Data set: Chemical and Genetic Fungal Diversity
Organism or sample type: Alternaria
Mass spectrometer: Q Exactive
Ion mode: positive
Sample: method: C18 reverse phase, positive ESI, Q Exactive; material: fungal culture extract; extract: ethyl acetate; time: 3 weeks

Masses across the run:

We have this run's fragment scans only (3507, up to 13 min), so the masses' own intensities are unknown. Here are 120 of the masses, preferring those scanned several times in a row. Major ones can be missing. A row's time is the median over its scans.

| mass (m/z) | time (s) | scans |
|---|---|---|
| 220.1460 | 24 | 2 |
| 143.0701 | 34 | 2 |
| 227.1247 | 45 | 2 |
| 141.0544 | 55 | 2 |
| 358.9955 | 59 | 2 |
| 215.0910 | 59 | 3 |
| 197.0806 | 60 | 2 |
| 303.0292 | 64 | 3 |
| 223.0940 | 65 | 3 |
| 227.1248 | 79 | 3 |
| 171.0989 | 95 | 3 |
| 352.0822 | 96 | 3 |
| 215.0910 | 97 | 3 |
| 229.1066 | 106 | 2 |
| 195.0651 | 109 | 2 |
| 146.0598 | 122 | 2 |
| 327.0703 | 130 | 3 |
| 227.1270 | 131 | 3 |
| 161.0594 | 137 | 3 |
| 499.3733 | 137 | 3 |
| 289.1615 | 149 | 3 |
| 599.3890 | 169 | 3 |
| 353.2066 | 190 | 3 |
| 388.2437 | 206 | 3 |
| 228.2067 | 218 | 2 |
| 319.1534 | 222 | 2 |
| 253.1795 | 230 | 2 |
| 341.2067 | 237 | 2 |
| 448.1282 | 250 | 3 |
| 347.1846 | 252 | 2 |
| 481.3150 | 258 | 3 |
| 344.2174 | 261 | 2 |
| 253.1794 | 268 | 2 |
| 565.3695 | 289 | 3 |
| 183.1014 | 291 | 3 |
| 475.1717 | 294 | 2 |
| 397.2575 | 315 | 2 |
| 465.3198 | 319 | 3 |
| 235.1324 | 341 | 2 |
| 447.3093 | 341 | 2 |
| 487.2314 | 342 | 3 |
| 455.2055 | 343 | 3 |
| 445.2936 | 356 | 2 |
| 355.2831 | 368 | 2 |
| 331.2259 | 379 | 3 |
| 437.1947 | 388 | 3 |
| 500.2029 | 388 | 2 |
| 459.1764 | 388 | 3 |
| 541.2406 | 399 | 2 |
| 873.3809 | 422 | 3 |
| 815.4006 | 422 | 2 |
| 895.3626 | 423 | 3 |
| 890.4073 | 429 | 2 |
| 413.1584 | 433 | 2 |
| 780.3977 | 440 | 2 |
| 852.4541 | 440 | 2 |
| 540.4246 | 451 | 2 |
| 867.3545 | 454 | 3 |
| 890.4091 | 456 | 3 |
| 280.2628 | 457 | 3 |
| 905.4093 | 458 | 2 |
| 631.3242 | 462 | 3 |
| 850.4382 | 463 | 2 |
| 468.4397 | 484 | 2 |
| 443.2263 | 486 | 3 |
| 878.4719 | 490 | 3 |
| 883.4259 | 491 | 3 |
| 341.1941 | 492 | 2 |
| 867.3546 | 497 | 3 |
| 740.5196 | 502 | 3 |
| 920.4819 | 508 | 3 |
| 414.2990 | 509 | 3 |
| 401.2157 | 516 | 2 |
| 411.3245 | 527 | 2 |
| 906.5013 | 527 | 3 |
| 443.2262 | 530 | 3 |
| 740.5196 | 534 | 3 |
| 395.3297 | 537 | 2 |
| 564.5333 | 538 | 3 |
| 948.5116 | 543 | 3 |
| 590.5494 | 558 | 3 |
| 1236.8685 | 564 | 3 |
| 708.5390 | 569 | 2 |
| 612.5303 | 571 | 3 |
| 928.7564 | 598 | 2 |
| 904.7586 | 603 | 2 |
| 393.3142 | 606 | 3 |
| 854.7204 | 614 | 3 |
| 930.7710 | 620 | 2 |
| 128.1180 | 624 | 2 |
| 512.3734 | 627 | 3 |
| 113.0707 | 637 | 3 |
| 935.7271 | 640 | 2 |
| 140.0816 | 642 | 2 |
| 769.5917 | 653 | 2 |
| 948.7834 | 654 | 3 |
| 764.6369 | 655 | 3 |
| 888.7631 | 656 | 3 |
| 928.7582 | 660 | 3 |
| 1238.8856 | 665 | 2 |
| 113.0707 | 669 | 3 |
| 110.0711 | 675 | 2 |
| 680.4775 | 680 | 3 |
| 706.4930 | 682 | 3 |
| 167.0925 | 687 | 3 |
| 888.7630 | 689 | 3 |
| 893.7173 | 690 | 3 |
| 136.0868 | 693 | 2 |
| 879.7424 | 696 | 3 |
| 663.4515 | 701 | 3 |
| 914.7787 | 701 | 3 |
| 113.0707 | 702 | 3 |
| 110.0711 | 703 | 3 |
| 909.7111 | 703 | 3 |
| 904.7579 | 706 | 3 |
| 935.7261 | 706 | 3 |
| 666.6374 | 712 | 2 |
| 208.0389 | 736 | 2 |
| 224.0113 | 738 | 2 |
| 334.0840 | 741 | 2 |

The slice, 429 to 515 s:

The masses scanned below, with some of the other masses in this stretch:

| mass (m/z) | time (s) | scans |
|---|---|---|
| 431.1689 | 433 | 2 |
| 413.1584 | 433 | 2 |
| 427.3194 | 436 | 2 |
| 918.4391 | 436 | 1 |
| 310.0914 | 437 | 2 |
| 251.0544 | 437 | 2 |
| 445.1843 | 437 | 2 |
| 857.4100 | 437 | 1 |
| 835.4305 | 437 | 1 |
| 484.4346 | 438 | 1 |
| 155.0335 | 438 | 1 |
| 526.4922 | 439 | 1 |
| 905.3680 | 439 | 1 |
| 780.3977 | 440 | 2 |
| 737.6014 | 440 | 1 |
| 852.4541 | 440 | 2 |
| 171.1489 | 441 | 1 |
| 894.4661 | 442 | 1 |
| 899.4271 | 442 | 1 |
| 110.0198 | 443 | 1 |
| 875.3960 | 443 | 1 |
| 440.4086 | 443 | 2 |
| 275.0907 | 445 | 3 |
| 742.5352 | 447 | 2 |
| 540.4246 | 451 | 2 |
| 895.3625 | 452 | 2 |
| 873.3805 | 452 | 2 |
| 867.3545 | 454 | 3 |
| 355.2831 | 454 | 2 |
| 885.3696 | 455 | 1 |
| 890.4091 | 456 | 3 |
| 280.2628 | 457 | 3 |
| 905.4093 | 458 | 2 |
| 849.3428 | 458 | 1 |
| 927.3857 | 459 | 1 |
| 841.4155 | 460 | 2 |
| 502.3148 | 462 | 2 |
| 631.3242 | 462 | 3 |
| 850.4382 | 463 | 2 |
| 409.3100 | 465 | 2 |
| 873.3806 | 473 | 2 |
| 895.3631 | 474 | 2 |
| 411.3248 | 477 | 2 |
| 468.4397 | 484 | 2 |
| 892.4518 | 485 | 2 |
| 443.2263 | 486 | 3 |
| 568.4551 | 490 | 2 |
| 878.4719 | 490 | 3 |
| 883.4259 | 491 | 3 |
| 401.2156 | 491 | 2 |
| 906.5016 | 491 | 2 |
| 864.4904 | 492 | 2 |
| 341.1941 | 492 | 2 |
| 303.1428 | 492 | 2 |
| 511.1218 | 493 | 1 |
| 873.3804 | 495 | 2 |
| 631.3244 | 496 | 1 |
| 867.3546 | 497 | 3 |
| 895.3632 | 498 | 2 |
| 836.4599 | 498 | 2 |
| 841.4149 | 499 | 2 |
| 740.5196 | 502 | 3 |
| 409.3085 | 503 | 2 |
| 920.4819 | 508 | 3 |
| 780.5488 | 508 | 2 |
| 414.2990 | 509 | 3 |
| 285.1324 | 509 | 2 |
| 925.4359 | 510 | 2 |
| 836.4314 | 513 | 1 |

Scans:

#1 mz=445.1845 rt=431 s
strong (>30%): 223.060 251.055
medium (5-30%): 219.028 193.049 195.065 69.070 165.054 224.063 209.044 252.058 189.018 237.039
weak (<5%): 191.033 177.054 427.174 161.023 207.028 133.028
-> Ion formula C24H29O8+; adduct and structure open.
Assigned peaks: 251.055 = C12H11O6+; 237.039 = C11H9O6+; 223.060 = C11H11O5+; 219.028 = C11H7O5+; 209.044 = C10H9O5+; 195.065 = C10H11O4+; 193.049 = C10H9O4+; 191.033 = C10H7O4+; 165.054 = C9H9O3+; 69.070 = C5H9+

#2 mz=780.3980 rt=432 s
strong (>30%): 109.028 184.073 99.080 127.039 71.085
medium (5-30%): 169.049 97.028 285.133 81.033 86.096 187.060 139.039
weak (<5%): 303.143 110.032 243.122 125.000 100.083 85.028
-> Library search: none. No formula scored well. By mass alone: 169.049 C8H9O4+, 139.039 C7H7O3+, 127.039 C6H7O3+, 109.028 C6H5O2+, 99.080 C6H11O+, 97.028 C5H5O2+, 86.096 C5H12N+, 81.033 C5H5O+, 71.085 C5H11+.

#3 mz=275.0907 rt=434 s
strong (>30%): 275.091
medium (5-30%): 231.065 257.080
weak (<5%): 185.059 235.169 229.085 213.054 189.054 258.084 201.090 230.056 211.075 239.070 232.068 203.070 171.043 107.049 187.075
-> Ion formula C15H15O5+; adduct and structure open.
Assigned peaks: 275.091 = C15H15O5+ (precursor); 257.080 = C15H13O4+; 239.070 = C15H11O3+; 231.065 = C13H11O4+; 229.085 = C14H13O3+; 213.054 = C13H9O3+; 211.075 = C14H11O2+; 203.070 = C12H11O3+; 201.090 = C13H13O2+; 189.054 = C11H9O3+; 187.075 = C12H11O2+; 185.059 = C12H9O2+; 171.043 = C11H7O2+; 107.049 = C7H7O+

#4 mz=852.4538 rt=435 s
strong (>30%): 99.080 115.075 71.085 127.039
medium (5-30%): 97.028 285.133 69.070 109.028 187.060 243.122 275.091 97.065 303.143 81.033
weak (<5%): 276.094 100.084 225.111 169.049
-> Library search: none. No formula scored well. By mass alone: 127.039 C6H7O3+, 115.075 C6H11O2+, 109.028 C6H5O2+, 99.080 C6H11O+, 97.065 C6H9O+, 97.028 C5H5O2+, 81.033 C5H5O+, 71.085 C5H11+, 69.070 C5H9+.

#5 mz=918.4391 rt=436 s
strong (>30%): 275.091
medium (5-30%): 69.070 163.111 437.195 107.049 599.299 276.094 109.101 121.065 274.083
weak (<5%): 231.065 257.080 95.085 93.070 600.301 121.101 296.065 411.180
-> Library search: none. No formula scored well. By mass alone: 163.111 C11H15O+, 121.065 C8H9O+, 109.101 C8H13+, 107.049 C7H7O+, 69.070 C5H9+.

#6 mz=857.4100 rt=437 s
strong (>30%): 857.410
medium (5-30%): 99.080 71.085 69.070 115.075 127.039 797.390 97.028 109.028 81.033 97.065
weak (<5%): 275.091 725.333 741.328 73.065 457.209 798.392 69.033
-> Ion formula probably C40H66NaO18+. This ion alone may not settle the call.
Assigned peaks: 857.410 = C40H66NaO18+ (precursor); 797.390 = C38H62NaO16+; 741.328 = C34H54NaO16+; 725.333 = C34H54NaO15+; 275.091 = C15H15O5+; 127.039 = C6H7O3+; 115.075 = C6H11O2+; 109.028 = C6H5O2+; 99.080 = C6H11O+; 97.065 = C6H9O+; 97.028 = C5H5O2+; 81.033 = C5H5O+; 73.065 = C4H9O+; 71.085 = C5H11+; 69.070 = C5H9+; 69.033 = C4H5O+

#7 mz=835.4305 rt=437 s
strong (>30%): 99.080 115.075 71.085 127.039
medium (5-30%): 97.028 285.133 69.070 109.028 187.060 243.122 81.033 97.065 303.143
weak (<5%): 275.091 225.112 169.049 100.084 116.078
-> Ion formula probably C40H67O18+.
Assigned peaks: 303.143 = C14H23O7+; 285.133 = C14H21O6+; 275.091 = C15H15O5+; 243.122 = C12H19O5+; 187.060 = C8H11O5+; 127.039 = C6H7O3+; 115.075 = C6H11O2+; 109.028 = C6H5O2+; 99.080 = C6H11O+; 97.065 = C6H9O+; 97.028 = C5H5O2+; 81.033 = C5H5O+; 71.085 = C5H11+; 69.070 = C5H9+

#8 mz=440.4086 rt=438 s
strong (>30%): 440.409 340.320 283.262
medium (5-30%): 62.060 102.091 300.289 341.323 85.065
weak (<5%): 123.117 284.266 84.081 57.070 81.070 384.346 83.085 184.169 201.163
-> C27H54NO3+; most likely C27H53NO3 as [M+H]+. No structure assigned.
Candidates for C27H53NO3 [M+H]+, with the chance of each: CCCCCCCCCCCCCCCC(=O)OCCN1C(C)(C)CC(O)CC1(C)C (in silico): 20%; not listed: 80%
Assigned peaks: 440.409 = C27H54NO3+ (precursor); 340.320 = C21H42NO2+; 300.289 = C18H38NO2+; 283.262 = C18H35O2+; 123.117 = C9H15+; 102.091 = C5H12NO+; 85.065 = C5H9O+; 84.081 = C5H10N+; 62.060 = C2H8NO+; 57.070 = C4H9+

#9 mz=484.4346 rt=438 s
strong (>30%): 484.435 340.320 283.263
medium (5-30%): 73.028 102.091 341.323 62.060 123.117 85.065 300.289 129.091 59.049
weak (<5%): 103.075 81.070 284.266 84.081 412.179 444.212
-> Ion formula probably C29H58NO4+.
Assigned peaks: 484.435 = C29H58NO4+ (precursor); 340.320 = C21H42NO2+; 300.289 = C18H38NO2+; 283.263 = C18H35O2+; 129.091 = C7H13O2+; 123.117 = C9H15+; 103.075 = C5H11O2+; 102.091 = C5H12NO+; 85.065 = C5H9O+; 84.081 = C5H10N+; 81.070 = C6H9+; 73.028 = C3H5O2+; 62.060 = C2H8NO+; 59.049 = C3H7O+

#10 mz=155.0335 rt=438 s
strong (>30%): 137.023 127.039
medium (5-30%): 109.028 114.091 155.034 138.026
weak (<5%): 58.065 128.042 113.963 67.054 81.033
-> C7H7O4+; most likely C7H6O4 as [M+H]+. No structure assigned.
Candidates for C7H6O4 [M+H]+, with the chance of each: Xylaric acid, O=C(O)Cc1coccc1=O: 4%; 2,3-Dihydroxybenzoic acid, O=C(O)c1cccc(O)c1O: 4%; 3,7-Dihydroxytropolone, O=c1c(O)cccc(O)c1O: 3%; not listed: 89%
Assigned peaks: 155.034 = C7H7O4+ (precursor); 137.023 = C7H5O3+; 127.039 = C6H7O3+; 109.028 = C6H5O2+

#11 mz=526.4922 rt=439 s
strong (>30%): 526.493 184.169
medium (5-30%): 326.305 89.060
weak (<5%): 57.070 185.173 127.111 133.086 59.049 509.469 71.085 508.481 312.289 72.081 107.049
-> Ion formula probably C31H64N3O3+.
Candidates for C31H63N3O3 [M+H]+, with the chance of each: CCCCCCCC(=O)NCCCNCCCCNC(=O)CCCCCCCCCCCCCCCO (in silico): 6%; CCCCCCCCCCCCCC(O)CC(=O)NCCCCNCCCNC(=O)CCCCCCC (in silico): 4%; not listed: 90%
Assigned peaks: 526.493 = C31H64N3O3+ (precursor); 326.305 = C20H40NO2+; 184.169 = C11H22NO+; 127.111 = C8H15O+; 57.070 = C4H9+

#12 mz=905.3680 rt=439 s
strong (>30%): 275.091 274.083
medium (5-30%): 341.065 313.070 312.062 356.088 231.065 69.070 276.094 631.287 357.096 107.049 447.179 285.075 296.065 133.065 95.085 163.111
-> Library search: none. No formula scored well. By mass alone: 163.111 C11H15O+, 107.049 C7H7O+, 95.085 C7H11+, 69.070 C5H9+.

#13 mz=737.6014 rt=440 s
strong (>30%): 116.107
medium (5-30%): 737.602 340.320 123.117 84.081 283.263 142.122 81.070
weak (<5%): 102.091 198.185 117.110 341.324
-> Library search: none. Tentative formulas, best first: C43H81N2O7+ 0.81. Assuming C43H81N2O7+: peaks explained: 340.320 C21H42NO2+, 283.263 C18H35O2+, 142.122 C8H16NO+, 123.117 C9H15+, 116.107 C6H14NO+, 84.081 C5H10N+, 81.070 C6H9+.

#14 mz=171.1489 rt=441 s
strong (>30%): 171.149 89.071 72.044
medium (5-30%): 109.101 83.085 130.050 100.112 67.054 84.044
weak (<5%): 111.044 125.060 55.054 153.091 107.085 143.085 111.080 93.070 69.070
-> C9H19N2O+; most likely C9H18N2O as [M+H]+. No structure assigned. This scan alone may not settle the call.
Assigned peaks: 171.149 = C9H19N2O+ (precursor); 111.080 = C7H11O+; 109.101 = C8H13+; 107.085 = C8H11+; 100.112 = C6H14N+; 93.070 = C7H9+; 89.071 = C3H9N2O+; 84.044 = C4H6NO+; 83.085 = C6H11+; 72.044 = C3H6NO+; 69.070 = C5H9+; 67.054 = C5H7+; 55.054 = C4H7+

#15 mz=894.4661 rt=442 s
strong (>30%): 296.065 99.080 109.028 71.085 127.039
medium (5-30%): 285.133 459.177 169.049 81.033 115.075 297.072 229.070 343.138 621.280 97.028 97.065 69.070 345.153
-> Ion formula probably C42H72NO19+.
Assigned peaks: 345.153 = C16H25O8+; 343.138 = C16H23O8+; 285.133 = C14H21O6+; 229.070 = C10H13O6+; 169.049 = C8H9O4+; 127.039 = C6H7O3+; 115.075 = C6H11O2+; 109.028 = C6H5O2+; 99.080 = C6H11O+; 97.065 = C6H9O+; 97.028 = C5H5O2+; 81.033 = C5H5O+; 71.085 = C5H11+; 69.070 = C5H9+

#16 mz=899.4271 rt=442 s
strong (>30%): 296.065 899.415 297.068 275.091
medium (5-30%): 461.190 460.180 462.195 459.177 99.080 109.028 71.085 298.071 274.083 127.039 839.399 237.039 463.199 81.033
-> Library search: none. No formula scored well. By mass alone: 127.039 C6H7O3+, 109.028 C6H5O2+, 99.080 C6H11O+, 81.033 C5H5O+, 71.085 C5H11+.

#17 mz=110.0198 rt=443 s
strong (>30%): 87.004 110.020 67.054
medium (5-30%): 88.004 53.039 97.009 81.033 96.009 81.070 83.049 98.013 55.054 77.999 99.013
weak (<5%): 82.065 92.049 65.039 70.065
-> Likely inorganic or metal-containing ion. This scan alone may not settle the call.

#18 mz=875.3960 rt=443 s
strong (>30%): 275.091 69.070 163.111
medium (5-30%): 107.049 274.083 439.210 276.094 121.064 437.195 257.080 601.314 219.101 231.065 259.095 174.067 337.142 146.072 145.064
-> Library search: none. No formula scored well. By mass alone: 163.111 C11H15O+, 121.064 C8H9O+, 107.049 C7H7O+, 69.070 C5H9+.

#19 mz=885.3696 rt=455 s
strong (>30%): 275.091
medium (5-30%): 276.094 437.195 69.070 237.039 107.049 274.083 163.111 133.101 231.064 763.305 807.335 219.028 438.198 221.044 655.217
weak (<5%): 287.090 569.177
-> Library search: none. No formula scored well. By mass alone: 163.111 C11H15O+, 133.101 C10H13+, 107.049 C7H7O+, 69.070 C5H9+.

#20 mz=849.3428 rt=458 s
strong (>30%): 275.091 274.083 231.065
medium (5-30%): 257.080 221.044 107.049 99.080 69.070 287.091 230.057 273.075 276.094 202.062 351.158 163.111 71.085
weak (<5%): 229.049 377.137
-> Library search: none. No formula scored well. By mass alone: 163.111 C11H15O+, 107.049 C7H7O+, 99.080 C6H11O+, 71.085 C5H11+, 69.070 C5H9+.

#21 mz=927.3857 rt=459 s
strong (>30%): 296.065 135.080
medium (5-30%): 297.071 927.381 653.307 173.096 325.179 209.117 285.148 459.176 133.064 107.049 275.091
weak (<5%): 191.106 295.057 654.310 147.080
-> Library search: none. No formula scored well. By mass alone: 135.080 C9H11O+, 107.049 C7H7O+.

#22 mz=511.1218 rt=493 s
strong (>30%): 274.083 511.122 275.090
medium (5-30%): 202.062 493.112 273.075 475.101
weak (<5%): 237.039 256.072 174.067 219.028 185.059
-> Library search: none. Tentative formulas, best first: C25H20N4NaO7+ 0.12. Losses from the precursor: H2O to 493.112.

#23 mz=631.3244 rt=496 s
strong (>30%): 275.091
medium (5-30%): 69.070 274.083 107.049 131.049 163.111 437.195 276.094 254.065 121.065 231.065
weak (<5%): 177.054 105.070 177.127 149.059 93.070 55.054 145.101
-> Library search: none. Tentative formulas, best first: C30H51N2O10S+ 0.30. By mass alone: 163.111 C11H15O+, 121.065 C8H9O+, 107.049 C7H7O+, 69.070 C5H9+.

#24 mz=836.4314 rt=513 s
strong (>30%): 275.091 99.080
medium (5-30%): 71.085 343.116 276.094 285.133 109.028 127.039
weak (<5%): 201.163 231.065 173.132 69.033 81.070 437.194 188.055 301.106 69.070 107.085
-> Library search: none. No formula scored well. By mass alone: 127.039 C6H7O3+, 109.028 C6H5O2+, 99.080 C6H11O+, 71.085 C5H11+.

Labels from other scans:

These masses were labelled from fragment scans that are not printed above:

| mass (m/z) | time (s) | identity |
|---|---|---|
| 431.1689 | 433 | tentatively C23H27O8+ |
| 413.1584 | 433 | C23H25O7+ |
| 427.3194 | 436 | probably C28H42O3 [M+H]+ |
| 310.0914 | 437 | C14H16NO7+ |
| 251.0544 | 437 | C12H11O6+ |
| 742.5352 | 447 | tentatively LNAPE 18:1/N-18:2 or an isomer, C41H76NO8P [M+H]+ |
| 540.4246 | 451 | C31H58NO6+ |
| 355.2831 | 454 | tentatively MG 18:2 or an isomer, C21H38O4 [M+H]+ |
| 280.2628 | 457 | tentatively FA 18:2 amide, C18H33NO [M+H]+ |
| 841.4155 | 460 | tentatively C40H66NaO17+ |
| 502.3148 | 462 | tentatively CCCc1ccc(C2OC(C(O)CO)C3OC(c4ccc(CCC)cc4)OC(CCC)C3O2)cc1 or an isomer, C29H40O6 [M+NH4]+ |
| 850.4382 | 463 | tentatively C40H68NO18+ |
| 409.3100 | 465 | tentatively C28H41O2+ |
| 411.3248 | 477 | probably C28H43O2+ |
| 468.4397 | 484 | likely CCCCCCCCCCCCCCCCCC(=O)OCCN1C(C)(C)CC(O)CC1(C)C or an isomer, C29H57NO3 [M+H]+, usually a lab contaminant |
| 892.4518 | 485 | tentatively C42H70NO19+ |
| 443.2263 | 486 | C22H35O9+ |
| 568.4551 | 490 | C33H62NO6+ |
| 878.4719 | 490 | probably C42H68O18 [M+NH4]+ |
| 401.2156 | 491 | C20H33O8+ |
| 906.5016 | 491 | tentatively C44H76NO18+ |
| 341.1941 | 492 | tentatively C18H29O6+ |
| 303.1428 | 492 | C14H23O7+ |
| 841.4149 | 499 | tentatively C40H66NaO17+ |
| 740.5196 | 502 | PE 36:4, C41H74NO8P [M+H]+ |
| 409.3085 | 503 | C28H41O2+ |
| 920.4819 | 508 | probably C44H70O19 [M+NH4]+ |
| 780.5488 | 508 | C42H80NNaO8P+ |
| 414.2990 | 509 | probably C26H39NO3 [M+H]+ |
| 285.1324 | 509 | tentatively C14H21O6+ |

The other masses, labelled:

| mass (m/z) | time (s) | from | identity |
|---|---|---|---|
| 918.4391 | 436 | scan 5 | unassigned |
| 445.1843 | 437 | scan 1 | C24H29O8+ |
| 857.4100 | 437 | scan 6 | tentatively C40H66NaO18+ |
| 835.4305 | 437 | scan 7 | tentatively C40H67O18+ |
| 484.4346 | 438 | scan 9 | tentatively C29H58NO4+ |
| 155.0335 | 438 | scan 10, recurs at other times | probably C7H6O4 [M+H]+ (perhaps background, or a peak's tail) |
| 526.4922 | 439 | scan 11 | tentatively C31H64N3O3+ |
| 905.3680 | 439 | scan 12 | unassigned |
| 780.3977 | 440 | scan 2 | unassigned |
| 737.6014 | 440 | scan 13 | unassigned |
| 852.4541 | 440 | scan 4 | unassigned |
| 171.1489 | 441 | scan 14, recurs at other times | probably C9H18N2O [M+H]+ (perhaps background, or a peak's tail) |
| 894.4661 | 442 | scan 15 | tentatively C42H72NO19+ |
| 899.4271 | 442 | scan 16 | unassigned |
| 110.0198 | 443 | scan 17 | probably an inorganic or metal-containing ion |
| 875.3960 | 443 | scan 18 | unassigned |
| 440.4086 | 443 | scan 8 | probably C27H53NO3 [M+H]+ |
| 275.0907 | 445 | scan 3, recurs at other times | C15H15O5+ (perhaps background, or a peak's tail) |
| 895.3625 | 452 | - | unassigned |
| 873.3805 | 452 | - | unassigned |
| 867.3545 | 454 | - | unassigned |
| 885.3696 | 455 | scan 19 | unassigned |
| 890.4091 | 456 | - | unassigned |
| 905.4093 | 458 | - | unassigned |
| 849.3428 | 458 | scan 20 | unassigned |
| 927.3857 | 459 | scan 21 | unassigned |
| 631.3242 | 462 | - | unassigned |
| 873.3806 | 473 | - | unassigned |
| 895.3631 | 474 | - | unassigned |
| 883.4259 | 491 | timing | probably [M+Na]+ of the molecule that gives 878.4719 (C42H68O18) |
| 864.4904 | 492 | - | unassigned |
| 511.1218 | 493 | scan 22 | unassigned |
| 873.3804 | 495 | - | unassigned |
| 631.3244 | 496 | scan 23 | unassigned |
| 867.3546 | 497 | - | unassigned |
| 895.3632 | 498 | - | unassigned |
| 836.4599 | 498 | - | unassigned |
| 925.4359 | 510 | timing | probably [M+Na]+ of the molecule that gives 920.4819 (C44H70O19) |
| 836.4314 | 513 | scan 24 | unassigned |

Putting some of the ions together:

- At 490 s, 2 masses probably come from one molecule, C42H68O18: 878.4719 [M+NH4]+ and 883.4259 [M+Na]+.
- At 508 s, 2 masses probably come from one molecule, C44H70O19: 920.4819 [M+NH4]+ and 925.4359 [M+Na]+.